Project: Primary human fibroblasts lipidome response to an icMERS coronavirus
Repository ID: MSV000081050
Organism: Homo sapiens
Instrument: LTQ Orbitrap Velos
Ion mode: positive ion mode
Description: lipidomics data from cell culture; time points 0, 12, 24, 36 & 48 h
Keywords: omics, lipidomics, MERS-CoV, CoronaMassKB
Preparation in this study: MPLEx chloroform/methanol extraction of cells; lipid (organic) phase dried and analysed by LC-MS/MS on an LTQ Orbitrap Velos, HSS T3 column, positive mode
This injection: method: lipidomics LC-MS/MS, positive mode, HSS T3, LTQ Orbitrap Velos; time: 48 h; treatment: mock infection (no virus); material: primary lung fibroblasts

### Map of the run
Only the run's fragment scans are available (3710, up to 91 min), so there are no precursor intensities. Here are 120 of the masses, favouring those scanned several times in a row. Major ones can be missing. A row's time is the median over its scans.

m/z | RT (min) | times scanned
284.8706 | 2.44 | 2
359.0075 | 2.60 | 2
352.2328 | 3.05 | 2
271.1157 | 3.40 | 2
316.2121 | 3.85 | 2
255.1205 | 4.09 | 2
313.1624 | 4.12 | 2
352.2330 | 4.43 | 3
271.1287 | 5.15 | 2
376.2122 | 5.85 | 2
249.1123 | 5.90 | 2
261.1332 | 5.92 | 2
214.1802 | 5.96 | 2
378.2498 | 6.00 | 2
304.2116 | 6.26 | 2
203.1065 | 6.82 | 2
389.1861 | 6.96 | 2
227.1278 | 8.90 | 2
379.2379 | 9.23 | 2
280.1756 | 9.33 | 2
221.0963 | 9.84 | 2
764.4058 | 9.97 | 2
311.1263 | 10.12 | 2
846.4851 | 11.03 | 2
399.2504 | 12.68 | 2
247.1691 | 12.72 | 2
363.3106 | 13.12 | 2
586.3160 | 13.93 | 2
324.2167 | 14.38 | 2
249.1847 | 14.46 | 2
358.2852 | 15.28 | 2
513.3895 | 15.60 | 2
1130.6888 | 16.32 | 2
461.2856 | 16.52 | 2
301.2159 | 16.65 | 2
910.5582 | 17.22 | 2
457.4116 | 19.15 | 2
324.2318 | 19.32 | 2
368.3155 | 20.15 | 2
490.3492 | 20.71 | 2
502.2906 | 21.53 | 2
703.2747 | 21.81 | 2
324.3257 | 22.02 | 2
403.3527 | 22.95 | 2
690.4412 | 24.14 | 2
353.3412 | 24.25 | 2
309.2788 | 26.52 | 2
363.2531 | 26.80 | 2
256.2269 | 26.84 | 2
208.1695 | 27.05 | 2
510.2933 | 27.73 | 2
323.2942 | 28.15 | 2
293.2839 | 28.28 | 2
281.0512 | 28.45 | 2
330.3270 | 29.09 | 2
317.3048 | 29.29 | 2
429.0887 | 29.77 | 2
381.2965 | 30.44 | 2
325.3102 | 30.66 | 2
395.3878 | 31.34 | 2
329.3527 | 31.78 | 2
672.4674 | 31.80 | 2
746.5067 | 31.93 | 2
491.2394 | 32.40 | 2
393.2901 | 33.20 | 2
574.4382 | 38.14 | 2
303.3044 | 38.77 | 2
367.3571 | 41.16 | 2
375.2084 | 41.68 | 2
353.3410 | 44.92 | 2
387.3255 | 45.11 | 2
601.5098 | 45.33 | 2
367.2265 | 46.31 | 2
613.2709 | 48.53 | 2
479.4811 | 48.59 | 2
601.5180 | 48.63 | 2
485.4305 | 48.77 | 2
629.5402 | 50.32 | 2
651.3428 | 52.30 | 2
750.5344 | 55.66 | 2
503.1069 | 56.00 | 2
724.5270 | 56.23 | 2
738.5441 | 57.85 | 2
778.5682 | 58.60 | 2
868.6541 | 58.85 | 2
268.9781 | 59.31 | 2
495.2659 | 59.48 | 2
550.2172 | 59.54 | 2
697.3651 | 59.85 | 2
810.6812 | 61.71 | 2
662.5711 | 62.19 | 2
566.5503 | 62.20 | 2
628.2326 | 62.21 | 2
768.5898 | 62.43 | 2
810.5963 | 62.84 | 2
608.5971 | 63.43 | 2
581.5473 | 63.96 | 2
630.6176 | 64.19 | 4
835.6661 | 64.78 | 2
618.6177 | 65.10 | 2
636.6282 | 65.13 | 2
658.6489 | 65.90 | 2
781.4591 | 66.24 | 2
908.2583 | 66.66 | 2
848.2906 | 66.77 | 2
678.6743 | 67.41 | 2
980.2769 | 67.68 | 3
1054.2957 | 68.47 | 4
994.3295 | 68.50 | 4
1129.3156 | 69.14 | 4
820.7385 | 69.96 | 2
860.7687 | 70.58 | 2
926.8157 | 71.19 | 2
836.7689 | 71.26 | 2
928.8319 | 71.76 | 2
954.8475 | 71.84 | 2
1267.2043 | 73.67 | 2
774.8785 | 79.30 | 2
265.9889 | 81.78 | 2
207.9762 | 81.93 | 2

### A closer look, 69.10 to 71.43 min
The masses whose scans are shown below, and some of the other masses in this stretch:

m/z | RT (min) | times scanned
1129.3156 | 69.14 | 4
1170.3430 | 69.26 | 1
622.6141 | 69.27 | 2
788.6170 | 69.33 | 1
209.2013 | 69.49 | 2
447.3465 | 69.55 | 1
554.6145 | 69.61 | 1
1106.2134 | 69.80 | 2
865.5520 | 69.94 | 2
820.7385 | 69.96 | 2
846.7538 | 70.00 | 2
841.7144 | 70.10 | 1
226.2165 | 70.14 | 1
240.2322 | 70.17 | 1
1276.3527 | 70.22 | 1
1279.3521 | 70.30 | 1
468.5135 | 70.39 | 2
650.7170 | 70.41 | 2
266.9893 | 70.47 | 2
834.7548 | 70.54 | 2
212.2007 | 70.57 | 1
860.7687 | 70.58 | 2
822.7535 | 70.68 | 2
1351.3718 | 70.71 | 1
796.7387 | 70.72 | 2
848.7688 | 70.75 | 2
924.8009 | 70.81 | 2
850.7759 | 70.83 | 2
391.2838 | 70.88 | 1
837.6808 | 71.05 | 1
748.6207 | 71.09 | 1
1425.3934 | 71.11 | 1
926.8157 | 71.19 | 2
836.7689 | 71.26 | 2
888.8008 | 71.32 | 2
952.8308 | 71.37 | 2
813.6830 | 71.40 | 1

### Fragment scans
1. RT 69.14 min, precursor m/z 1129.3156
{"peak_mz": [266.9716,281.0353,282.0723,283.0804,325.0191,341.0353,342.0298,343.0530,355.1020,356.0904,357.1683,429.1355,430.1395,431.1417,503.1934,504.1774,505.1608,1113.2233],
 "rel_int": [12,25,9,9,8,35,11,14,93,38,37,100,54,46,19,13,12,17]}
Reads as siloxane background ion. This scan alone may not settle the call. Estimated probability 0.93.

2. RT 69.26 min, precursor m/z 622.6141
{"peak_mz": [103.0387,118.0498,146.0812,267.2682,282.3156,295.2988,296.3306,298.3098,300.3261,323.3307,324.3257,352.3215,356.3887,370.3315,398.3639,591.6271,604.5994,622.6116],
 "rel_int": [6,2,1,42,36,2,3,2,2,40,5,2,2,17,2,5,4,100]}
Best ion formula, uncertain: C40H80NO3+. This scan alone may not settle the call. Estimated probability 0.74.
Peak formulas, by exact mass: 622.6116 = precursor; 398.3639 = C24H48NO3+; 370.3315 = C22H44NO3+; 356.3887 = C23H50NO+; 324.3257 = C21H42NO+; 323.3307 = C22H43O+; 300.3261 = C19H42NO+; 298.3098 = C19H40NO+; 296.3306 = C20H42N+; 295.2988 = C20H39O+; 282.3156 = C19H40N+; 267.2682 = C18H35O+; 103.0387 = C4H7O3+

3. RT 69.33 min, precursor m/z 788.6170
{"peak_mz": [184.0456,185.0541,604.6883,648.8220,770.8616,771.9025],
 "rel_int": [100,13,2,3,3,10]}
Best ion formula, uncertain: C44H87NO8P+.

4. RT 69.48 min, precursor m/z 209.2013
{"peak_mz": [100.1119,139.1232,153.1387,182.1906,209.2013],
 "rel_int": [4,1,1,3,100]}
C13H25N2+; most likely C13H24N2 as [M+H]+. No structure assigned. Estimated probability 0.82.
Peak formulas, by exact mass: 209.2013 = precursor; 182.1906 = C12H24N+ (loss of HCN); 153.1387 = C9H17N2+ (loss of C4H8); 139.1232 = C8H15N2+ (loss of C5H10); 100.1119 = C6H14N+

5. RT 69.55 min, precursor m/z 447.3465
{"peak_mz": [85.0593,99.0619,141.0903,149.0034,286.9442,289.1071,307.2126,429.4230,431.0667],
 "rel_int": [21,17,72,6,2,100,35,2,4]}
C28H47O4+; most likely C28H46O4 as [M+H]+. No structure assigned. Some main peaks are unassigned, so the spectrum may be mixed.

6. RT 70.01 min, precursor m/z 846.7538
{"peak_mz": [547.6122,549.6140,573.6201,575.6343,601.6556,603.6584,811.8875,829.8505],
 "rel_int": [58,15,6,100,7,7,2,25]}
Best ion formula, uncertain: C53H100NO6+. This scan alone may not settle the call. Estimated probability 0.76.

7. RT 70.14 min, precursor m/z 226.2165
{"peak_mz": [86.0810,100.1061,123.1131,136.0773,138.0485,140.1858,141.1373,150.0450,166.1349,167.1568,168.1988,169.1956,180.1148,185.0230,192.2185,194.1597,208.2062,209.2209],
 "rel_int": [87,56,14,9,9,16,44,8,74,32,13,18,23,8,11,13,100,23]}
Ion formula C14H28NO+; adduct and structure open. Some main peaks are unassigned, so the spectrum may be mixed.

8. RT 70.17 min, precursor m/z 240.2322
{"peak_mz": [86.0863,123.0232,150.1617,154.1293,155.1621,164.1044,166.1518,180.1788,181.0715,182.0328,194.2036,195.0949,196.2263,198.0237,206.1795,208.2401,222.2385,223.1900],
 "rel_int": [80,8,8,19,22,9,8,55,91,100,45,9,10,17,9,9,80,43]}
Best ion formula, uncertain: C15H30NO+. Some main peaks are unassigned, so the spectrum may be mixed.

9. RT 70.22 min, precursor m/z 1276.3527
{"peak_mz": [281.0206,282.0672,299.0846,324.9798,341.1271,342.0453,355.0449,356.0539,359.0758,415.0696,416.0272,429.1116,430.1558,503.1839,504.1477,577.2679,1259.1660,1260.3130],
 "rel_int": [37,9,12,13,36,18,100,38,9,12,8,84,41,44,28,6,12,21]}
Reads as siloxane background ion. This scan alone may not settle the call. Estimated probability 0.93.

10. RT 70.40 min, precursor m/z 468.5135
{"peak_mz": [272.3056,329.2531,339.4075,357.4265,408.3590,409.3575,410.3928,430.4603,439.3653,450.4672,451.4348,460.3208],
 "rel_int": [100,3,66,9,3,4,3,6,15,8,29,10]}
Ion formula C31H66NO+; adduct and structure open. This scan alone may not settle the call. Some main peaks are unassigned, so the spectrum may be mixed.

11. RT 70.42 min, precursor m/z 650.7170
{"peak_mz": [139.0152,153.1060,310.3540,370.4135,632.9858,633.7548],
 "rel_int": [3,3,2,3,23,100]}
Reads as inorganic or metal-containing ion. This scan alone may not settle the call. Estimated probability 0.77.

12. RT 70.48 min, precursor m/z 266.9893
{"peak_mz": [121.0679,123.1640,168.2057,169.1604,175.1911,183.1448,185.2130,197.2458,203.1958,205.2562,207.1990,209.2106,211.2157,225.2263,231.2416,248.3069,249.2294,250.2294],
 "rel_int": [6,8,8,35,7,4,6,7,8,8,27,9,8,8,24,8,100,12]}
Reads as inorganic or metal-containing ion. This scan alone may not settle the call. Estimated probability 0.78.

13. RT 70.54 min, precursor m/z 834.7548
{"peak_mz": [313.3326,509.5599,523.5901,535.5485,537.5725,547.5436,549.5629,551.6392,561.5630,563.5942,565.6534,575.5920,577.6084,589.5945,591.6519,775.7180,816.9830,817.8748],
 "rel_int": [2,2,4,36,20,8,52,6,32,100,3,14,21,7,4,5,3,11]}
Best ion formula, uncertain: C52H100NO6+.

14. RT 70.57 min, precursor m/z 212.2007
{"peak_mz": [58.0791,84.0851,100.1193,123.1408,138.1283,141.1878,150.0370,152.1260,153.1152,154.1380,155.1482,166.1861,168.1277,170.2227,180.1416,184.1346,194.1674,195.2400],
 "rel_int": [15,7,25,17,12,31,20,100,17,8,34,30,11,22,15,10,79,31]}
Best ion formula, uncertain: C13H26NO+. Some main peaks are unassigned, so the spectrum may be mixed.

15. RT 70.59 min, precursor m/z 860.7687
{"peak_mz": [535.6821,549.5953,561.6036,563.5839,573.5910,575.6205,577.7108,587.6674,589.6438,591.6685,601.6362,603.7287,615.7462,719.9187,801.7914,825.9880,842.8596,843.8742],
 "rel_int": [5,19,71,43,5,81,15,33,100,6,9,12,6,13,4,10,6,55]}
Best ion formula, uncertain: C54H102NO6+.

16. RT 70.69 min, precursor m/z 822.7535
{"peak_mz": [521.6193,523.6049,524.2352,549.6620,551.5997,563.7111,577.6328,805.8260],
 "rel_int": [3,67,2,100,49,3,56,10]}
Ion formula C51H100NO6+; adduct and structure open. This scan alone may not settle the call.

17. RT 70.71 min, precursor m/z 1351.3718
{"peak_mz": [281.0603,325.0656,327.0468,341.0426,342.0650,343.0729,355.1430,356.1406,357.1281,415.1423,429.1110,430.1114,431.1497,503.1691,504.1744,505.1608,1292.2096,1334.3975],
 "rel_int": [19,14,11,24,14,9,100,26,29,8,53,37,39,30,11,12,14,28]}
Reads as siloxane background ion. This scan alone may not settle the call. Estimated probability 0.93.

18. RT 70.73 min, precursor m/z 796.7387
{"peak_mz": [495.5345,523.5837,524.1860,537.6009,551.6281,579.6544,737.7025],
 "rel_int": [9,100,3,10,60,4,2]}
Ion formula C49H98NO6+; adduct and structure open. This scan alone may not settle the call.

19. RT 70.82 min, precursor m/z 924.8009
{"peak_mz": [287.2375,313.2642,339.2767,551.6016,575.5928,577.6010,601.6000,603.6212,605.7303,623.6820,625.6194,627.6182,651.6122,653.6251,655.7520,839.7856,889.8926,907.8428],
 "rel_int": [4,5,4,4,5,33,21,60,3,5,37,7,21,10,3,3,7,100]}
Best ion formula, uncertain: C59H106NO6+.

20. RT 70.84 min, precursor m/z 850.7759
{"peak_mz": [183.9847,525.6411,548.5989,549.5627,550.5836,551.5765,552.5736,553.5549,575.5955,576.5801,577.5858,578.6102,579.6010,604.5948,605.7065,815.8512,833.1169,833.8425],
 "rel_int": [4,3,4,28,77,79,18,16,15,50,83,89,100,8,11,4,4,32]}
Best ion formula, uncertain: C53H102NO6+. What was isolated is the M+2 isotope of that ion.

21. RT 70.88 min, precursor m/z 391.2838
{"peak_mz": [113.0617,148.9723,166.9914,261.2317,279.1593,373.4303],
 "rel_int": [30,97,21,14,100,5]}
C24H39O4+; most likely C24H38O4 as [M+H]+. No structure assigned. Some main peaks are unassigned, so the spectrum may be mixed.

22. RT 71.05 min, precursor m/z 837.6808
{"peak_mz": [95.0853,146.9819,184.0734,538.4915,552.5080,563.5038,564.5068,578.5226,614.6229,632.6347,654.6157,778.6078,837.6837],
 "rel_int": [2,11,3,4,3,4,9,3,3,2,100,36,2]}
Probably SM 42:1;O2, C47H95N2O6P, as [M+Na]+. Estimated probability 0.81.
Peak formulas, by exact mass: 837.6837 = precursor; 778.6078 = C44H86NNaO6P+ (loss of C3H9N); 146.9819 = C2H5NaO4P+

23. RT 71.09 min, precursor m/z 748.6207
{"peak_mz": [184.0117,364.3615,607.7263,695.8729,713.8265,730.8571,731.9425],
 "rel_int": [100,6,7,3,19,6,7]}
Best ion formula, uncertain: C42H87NO7P+. This scan alone may not settle the call.

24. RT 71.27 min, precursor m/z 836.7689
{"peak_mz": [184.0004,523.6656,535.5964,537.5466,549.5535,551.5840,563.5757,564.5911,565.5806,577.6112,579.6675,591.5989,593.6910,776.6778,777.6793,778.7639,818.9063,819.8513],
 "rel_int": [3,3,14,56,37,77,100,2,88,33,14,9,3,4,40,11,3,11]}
Best ion formula, uncertain: C52H102NO6+. Estimated probability 0.74.
Peak formulas, by exact mass: 778.7639 = C50H100NO4+ (loss of C2H2O2); 563.5757 = C38H75O2+

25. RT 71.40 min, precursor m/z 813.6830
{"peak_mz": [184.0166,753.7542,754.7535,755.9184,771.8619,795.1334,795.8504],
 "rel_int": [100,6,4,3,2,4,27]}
Probably SM 42:2;O2, C47H93N2O6P, as [M+H]+. This scan alone may not settle the call. Estimated probability 0.78.
Peak formulas, by exact mass: 184.0166 = C7H7NO3P+

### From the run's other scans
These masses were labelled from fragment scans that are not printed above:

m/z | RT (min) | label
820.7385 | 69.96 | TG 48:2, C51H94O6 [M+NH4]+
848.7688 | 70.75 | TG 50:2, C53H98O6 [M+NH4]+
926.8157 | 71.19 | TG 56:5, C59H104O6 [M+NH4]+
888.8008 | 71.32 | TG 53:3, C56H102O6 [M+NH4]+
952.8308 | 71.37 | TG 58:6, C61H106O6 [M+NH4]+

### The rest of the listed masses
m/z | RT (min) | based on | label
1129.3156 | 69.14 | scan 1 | probably a siloxane background ion
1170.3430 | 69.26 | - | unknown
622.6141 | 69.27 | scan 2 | tentatively C40H80NO3+
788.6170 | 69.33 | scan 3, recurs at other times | tentatively C44H87NO8P+ (perhaps background, or a peak's tail)
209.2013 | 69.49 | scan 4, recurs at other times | probably C13H24N2 [M+H]+ (perhaps background, or a peak's tail)
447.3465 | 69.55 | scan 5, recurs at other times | probably C28H46O4 [M+H]+ (the spectrum may be mixed) (perhaps background, or a peak's tail)
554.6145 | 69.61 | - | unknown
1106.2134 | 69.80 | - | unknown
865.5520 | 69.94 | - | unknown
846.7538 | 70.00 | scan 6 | tentatively C53H100NO6+
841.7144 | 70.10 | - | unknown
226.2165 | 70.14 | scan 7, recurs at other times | probably C14H28NO+ (the spectrum may be mixed) (perhaps background, or a peak's tail)
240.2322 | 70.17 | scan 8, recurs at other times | tentatively C15H30NO+ (the spectrum may be mixed) (perhaps background, or a peak's tail)
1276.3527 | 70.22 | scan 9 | probably a siloxane background ion
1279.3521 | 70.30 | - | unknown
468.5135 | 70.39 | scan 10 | probably C31H66NO+ (the spectrum may be mixed)
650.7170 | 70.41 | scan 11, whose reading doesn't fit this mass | unknown
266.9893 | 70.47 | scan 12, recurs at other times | probably an inorganic or metal-containing ion (perhaps background, or a peak's tail)
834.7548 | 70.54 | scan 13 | tentatively C52H100NO6+
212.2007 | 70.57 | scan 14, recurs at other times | tentatively C13H26NO+ (the spectrum may be mixed) (perhaps background, or a peak's tail)
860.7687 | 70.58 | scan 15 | tentatively C54H102NO6+
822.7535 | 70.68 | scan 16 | probably C51H100NO6+
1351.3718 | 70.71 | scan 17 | probably a siloxane background ion
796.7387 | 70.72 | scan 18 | probably C49H98NO6+
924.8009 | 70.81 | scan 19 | tentatively C59H106NO6+
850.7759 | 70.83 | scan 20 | perhaps an isotope peak of C53H102NO6+
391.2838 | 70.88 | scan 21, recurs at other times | probably C24H38O4 [M+H]+ (the spectrum may be mixed) (perhaps background, or a peak's tail)
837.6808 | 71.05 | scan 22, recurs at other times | likely SM 42:1;O2, C47H95N2O6P [M+Na]+ (perhaps background, or a peak's tail)
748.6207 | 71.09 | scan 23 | tentatively C42H87NO7P+
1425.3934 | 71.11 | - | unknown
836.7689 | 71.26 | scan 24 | tentatively C52H102NO6+
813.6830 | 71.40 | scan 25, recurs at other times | likely SM 42:2;O2, C47H93N2O6P [M+H]+ (perhaps background, or a peak's tail)